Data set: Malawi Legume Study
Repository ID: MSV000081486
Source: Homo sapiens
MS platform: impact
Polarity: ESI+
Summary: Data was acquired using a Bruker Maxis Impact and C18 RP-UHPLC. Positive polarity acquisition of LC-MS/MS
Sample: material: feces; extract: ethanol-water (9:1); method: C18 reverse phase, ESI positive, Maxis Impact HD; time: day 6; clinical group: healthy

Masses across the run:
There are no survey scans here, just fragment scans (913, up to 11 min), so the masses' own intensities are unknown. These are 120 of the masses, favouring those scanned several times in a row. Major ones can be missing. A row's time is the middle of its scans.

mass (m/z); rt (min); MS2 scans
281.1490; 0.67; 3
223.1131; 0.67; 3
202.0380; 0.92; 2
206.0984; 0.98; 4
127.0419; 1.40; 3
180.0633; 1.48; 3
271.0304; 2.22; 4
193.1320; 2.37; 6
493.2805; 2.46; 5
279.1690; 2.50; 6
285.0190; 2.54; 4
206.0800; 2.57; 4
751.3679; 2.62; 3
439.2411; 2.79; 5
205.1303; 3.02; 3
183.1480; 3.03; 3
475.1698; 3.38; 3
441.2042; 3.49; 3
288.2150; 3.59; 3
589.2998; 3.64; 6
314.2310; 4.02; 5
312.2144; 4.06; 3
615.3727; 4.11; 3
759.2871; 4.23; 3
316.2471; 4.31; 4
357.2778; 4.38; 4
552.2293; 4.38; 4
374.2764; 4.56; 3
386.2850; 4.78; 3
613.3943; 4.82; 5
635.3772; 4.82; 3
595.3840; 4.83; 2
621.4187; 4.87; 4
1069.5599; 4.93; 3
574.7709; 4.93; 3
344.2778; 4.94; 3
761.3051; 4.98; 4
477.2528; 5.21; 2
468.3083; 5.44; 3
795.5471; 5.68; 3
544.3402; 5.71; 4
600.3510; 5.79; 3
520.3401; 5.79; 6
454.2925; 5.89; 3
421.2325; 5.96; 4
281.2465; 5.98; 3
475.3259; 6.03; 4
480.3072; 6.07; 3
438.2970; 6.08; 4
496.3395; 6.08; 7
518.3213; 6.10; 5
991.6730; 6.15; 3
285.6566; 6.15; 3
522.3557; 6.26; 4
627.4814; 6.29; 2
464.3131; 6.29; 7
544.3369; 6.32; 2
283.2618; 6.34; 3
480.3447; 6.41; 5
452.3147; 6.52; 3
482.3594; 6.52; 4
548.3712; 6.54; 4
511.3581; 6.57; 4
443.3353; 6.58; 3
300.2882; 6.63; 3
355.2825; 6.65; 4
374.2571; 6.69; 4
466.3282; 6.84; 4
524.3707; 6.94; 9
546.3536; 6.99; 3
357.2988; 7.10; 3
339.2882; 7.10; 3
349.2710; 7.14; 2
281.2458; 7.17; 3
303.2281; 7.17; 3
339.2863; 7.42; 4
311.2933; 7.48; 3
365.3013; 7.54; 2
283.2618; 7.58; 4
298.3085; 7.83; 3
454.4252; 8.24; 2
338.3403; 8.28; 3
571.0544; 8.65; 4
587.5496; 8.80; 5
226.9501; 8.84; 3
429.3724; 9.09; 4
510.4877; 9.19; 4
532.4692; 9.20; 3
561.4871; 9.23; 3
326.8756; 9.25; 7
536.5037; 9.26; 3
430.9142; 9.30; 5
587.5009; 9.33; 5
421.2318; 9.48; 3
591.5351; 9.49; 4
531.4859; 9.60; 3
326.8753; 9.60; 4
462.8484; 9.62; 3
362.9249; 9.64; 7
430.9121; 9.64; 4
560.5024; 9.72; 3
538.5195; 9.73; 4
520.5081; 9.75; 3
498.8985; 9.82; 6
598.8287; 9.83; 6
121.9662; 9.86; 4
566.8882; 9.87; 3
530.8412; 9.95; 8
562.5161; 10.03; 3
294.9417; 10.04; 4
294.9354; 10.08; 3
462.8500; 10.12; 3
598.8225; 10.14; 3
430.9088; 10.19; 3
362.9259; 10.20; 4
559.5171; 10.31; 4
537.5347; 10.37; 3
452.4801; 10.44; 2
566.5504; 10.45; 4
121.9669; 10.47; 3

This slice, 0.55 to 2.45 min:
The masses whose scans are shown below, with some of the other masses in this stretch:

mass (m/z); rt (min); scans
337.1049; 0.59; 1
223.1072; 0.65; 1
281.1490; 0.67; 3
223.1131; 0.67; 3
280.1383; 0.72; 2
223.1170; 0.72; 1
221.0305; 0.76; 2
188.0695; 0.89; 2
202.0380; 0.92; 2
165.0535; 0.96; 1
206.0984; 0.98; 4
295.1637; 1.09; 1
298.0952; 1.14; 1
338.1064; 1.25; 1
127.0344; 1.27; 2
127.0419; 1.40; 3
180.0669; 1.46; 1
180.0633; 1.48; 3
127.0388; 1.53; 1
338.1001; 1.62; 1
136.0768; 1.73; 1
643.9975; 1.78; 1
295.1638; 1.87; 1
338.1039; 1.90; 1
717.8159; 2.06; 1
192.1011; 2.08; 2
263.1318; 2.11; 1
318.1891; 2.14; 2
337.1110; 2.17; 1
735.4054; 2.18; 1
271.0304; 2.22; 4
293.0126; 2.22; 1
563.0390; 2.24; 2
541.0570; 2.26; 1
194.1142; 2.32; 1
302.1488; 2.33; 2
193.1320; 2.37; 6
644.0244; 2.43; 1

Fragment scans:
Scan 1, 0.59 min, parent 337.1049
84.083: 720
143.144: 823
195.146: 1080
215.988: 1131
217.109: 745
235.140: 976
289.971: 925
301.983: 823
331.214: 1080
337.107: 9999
Tentative composition C18H18NaO5+. Another ion of the same compound would help confirm this.

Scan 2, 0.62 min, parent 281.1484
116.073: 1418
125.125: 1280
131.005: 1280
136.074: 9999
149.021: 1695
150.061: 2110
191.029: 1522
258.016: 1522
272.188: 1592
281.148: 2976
Ion C14H21N2O4+, likely [M+H]+ of C14H20N2O4; structure open. A better scan would help confirm this. (p = 0.86).
Annotated peaks:
  m/z 281.148 C14H21N2O4+ (precursor)
  m/z 149.021 C8H5O3+
  m/z 136.074 C8H10NO+

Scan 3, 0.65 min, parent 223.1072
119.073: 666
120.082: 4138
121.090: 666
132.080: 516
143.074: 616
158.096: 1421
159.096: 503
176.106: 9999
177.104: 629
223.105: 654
Ion C11H15N2O3+, likely [M+H]+ of C11H14N2O3; structure open.

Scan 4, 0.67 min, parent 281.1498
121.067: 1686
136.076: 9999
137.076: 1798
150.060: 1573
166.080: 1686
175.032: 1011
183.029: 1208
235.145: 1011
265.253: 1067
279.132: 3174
[M+H]+ of C14H20N2O4; a weak lead is Tyrosyl-Valine, CC(C)C(NC(=O)C(N)Cc1ccc(O)cc1)C(=O)O or something close to it.

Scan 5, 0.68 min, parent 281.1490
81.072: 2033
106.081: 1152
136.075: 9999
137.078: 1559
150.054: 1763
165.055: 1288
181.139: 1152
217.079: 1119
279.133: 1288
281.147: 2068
Ion C14H21N2O4+, likely [M+H]+ of C14H20N2O4; structure open. (p = 0.79).
Annotated peaks:
  m/z 281.147 C14H21N2O4+ (precursor)
  m/z 165.055 C9H9O3+
  m/z 150.054 C8H8NO2+
  m/z 136.075 C8H10NO+

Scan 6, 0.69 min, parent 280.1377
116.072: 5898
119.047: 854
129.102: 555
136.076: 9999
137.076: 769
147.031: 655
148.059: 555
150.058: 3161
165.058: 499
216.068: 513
Small ions: 116.072 C5H10NO2+. Formula candidates: C12H26NO2S2+, score 0.10.

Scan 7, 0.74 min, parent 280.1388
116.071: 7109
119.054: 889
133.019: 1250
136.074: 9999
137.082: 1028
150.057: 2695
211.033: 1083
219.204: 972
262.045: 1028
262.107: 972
Small ions: 116.071 C5H10NO2+.

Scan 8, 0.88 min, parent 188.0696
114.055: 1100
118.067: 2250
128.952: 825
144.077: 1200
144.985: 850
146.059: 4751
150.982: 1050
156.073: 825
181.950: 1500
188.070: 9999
Composition C11H10NO2+; not identified further.

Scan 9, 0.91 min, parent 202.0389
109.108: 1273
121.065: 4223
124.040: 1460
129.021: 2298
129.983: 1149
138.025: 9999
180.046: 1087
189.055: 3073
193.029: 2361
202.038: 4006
Losses from the precursor: CH2O2 + H2O to 138.025.

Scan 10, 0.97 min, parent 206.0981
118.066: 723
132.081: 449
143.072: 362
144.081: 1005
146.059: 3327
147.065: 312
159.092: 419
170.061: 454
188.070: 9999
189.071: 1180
Tentative composition C15H12N+. Possibly formed in the source. Some main peaks are unassigned, so the spectrum may be mixed.

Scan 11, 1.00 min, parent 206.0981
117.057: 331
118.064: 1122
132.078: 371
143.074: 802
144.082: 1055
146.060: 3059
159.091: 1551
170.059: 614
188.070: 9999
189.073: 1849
Tentative composition C15H12N+. Possibly formed in the source. Some main peaks are unassigned, so the spectrum may be mixed.

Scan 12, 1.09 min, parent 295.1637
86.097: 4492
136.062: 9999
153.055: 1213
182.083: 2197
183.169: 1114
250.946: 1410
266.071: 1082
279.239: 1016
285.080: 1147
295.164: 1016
Small ions: 86.097 C5H12N+. Formula candidates: C15H23N2O4+, score 0.13.

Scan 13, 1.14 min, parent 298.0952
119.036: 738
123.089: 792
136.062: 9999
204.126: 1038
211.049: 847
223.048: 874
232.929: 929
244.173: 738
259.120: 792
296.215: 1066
[M+H]+ of C11H15N5O3S; a weak lead is 5'-methylthioadenosine, CSCC1OC(n2cnc3c(N)ncnc32)C(O)C1O or something close to it. A better scan would help confirm this. (p = 0.52).
Annotated peaks:
  m/z 204.126 C10H14N5+ (CH2O3S lost)
  m/z 136.062 C5H6N5+
Structure candidates for C11H15N5O3S [M+H]+, most likely first:
  5'-methylthioadenosine, CSCC1OC(n2cnc3c(N)ncnc32)C(O)C1O (0.24)
  CSC1C(O)C(CO)OC1n1cnc2c(N)ncnc21 (0.08)
  2-(6-aminopurin-9-yl)-5-(2-sulfanylethyl)oxolane-3,4-diol, Nc1ncnc2c1ncn2C1OC(CCS)C(O)C1O (0.03)
  something else (0.65)

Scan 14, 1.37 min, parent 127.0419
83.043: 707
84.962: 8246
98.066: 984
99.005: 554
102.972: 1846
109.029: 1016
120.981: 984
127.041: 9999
Likely inorganic or metal-containing ion. A better scan would help confirm this. (p = 0.71)

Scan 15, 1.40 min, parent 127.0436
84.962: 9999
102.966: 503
Likely inorganic or metal-containing ion. A better scan would help confirm this. (p = 0.72)

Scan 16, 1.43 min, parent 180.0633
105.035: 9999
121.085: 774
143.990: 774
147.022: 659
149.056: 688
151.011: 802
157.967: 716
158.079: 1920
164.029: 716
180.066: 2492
Composition C9H10NO3+; not identified further. A better scan would help confirm this. Some main peaks are unassigned, so the spectrum may be mixed.

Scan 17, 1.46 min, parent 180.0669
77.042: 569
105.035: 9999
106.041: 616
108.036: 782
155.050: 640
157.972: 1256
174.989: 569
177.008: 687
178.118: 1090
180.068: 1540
Composition C9H10NO3+; not identified further. A better scan would help confirm this. Some main peaks are unassigned, so the spectrum may be mixed.

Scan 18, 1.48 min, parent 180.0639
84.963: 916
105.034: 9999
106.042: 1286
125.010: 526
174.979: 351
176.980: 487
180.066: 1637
Tentative composition C9H10NO3+. (p = 0.62).
Annotated peaks:
  m/z 180.066 C9H10NO3+ (precursor)
  m/z 105.034 C7H5O+ (C2H5NO2 lost)

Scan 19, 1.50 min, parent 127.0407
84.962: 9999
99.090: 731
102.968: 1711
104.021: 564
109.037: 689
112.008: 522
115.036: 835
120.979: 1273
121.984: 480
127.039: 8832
Likely inorganic or metal-containing ion. (p = 0.80)

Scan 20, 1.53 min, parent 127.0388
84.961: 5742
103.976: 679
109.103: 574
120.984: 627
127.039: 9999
Tentative composition C6H7O3+. A better scan would help confirm this.

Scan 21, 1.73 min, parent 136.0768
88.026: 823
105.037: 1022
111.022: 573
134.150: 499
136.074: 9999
Composition C8H10NO+; not identified further. A better scan would help confirm this.

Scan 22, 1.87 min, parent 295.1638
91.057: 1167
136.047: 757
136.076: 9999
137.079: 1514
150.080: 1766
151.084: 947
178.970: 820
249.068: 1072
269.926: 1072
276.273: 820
[M+H]+ of C15H22N2O4; a weak lead is H-Tyr-Leu-OH, CC(C)CC(NC(=O)C(N)Cc1ccc(O)cc1)C(=O)O or something close to it. (p = 0.68).
Annotated peaks:
  m/z 136.076 C8H10NO+

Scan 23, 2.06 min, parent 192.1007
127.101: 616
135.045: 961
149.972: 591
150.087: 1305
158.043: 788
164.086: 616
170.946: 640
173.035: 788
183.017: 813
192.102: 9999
Tentative composition C11H14NO2+. A better scan would help confirm this.

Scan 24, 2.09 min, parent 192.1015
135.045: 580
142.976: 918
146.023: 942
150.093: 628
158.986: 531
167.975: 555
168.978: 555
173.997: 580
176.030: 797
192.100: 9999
Composition C11H14NO2+; not identified further. A better scan would help confirm this.

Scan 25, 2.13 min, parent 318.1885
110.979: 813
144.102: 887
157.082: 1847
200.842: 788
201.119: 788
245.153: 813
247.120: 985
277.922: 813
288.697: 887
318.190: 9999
Tentative composition C15H28NO6+. A better scan would help confirm this.

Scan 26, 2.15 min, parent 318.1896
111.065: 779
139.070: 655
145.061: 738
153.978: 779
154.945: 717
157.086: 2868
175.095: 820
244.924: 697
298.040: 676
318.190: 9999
Composition C15H28NO6+; not identified further. A better scan would help confirm this.

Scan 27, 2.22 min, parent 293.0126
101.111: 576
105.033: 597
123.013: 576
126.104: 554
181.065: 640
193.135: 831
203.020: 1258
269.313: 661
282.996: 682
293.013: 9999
Tentative composition C9H10N4NaO2S2+. A better scan would help confirm this.

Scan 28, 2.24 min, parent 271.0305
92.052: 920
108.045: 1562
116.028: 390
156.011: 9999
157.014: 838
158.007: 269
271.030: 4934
sulfamethizole, C9H10N4O2S2, [M+H]+, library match (level 2). SMILES Cc1nnc(NS(=O)(=O)c2ccc(N)cc2)s1.
Annotated peaks:
  m/z 271.030 C9H11N4O2S2+ (precursor)
  m/z 158.007 C6H8NS2+
  m/z 156.011 C6H6NO2S+ from *S(=O)(=O)c1ccc(N)cc1
  m/z 116.028 C3H6N3S+
  m/z 108.045 C6H6NO+

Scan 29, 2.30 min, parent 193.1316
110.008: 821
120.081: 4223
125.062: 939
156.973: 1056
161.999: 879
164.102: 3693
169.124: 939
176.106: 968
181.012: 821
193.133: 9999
Losses from the precursor: NH3 to 176.106.

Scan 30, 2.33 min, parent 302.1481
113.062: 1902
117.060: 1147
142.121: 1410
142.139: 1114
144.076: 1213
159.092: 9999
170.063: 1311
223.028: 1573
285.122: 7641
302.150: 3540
[M+H]+ of C16H19N3O3; a weak lead is trp-pro, NC(Cc1c[nH]c2ccccc12)C(=O)N1CCCC1C(=O)O or something close to it. (p = 0.67).
Annotated peaks:
  m/z 302.150 C16H20N3O3+ (precursor)
  m/z 285.122 C16H17N2O3+ (NH3 lost)
  m/z 159.092 C10H11N2+
  m/z 144.076 C5H10N3O2+
  m/z 142.121 C8H16NO+

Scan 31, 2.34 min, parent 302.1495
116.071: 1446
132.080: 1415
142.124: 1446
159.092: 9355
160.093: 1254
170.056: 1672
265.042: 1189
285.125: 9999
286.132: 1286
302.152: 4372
[M+H]+ of C16H19N3O3; probably trp-pro, NC(Cc1c[nH]c2ccccc12)C(=O)N1CCCC1C(=O)O or a near isomer. (p = 0.78).
Annotated peaks:
  m/z 302.152 C16H20N3O3+ (precursor)
  m/z 285.125 C16H17N2O3+ (NH3 lost)
  m/z 170.056 C6H8N3O3+
  m/z 159.092 C10H11N2+
  m/z 132.080 C9H10N+
  m/z 116.071 C5H10NO2+

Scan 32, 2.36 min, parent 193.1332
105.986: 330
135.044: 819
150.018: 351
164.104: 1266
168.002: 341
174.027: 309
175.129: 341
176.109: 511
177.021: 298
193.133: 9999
Tentative composition C11H17N2O+. The call may need more than this one scan.

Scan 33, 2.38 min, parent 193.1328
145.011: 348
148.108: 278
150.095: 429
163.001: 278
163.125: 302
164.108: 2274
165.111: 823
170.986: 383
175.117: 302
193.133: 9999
Tentative composition C11H17N2O+. The call may need more than this one scan.

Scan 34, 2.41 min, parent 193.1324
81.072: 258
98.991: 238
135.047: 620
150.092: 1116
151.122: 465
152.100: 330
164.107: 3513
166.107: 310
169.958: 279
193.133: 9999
Tentative composition C11H17N2O+. The call may need more than this one scan. (p = 0.61).
Annotated peaks:
  m/z 193.133 C11H17N2O+ (precursor)
  m/z 164.107 C10H14NO+ (CH3N lost)
  m/z 151.122 C9H15N2+ (C2H2O lost)
  m/z 150.092 C9H12NO+ (C2H5N lost)

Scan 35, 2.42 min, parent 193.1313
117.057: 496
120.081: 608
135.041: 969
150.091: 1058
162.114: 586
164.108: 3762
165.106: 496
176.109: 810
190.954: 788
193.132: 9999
Formula candidates: C11H17N2O+, score 0.14.

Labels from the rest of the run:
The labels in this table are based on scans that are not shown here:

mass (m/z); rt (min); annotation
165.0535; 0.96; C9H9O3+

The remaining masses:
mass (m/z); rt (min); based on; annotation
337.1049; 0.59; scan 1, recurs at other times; tentatively C18H18NaO5+ (perhaps background, or a peak's tail)
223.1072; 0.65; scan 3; probably C11H14N2O3 [M+H]+
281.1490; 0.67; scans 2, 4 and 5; tentatively Tyrosyl-Valine or an isomer, C14H20N2O4 [M+H]+
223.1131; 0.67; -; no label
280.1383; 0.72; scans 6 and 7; no label
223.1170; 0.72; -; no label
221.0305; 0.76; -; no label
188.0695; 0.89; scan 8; probably C11H10NO2+
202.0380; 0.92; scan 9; no label
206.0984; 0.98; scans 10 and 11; tentatively C15H12N+ (the spectrum may be mixed)
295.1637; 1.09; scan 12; no label
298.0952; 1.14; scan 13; tentatively 5'-methylthioadenosine or an isomer, C11H15N5O3S [M+H]+
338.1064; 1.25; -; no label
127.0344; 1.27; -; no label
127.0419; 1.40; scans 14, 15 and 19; probably an inorganic or metal-containing ion
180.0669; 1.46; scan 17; probably C9H10NO3+ (the spectrum may be mixed)
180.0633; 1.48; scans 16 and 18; probably C9H10NO3+ (the spectrum may be mixed)
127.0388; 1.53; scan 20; tentatively C6H7O3+
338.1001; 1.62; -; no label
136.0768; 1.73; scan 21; probably C8H10NO+
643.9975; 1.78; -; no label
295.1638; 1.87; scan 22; tentatively H-Tyr-Leu-OH or an isomer, C15H22N2O4 [M+H]+
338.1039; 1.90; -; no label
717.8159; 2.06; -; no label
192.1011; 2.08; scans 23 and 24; tentatively C11H14NO2+
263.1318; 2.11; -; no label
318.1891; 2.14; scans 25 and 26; tentatively C15H28NO6+
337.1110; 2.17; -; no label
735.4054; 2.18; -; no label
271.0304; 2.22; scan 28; putatively sulfamethizole, C9H10N4O2S2 [M+H]+, often an added standard
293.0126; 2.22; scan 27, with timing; probably [M+Na]+ of the molecule that gives 271.0304 (putatively sulfamethizole), often an added standard
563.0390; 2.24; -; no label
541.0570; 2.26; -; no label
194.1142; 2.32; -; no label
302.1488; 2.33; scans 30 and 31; likely trp-pro or an isomer, C16H19N3O3 [M+H]+
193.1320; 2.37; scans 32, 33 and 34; tentatively C11H17N2O+
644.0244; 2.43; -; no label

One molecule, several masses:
- At 2.22 min, 2 masses probably come from one molecule, putatively sulfamethizole (C9H10N4O2S2), often an added standard: 271.0304 [M+H]+ and 293.0126 [M+Na]+.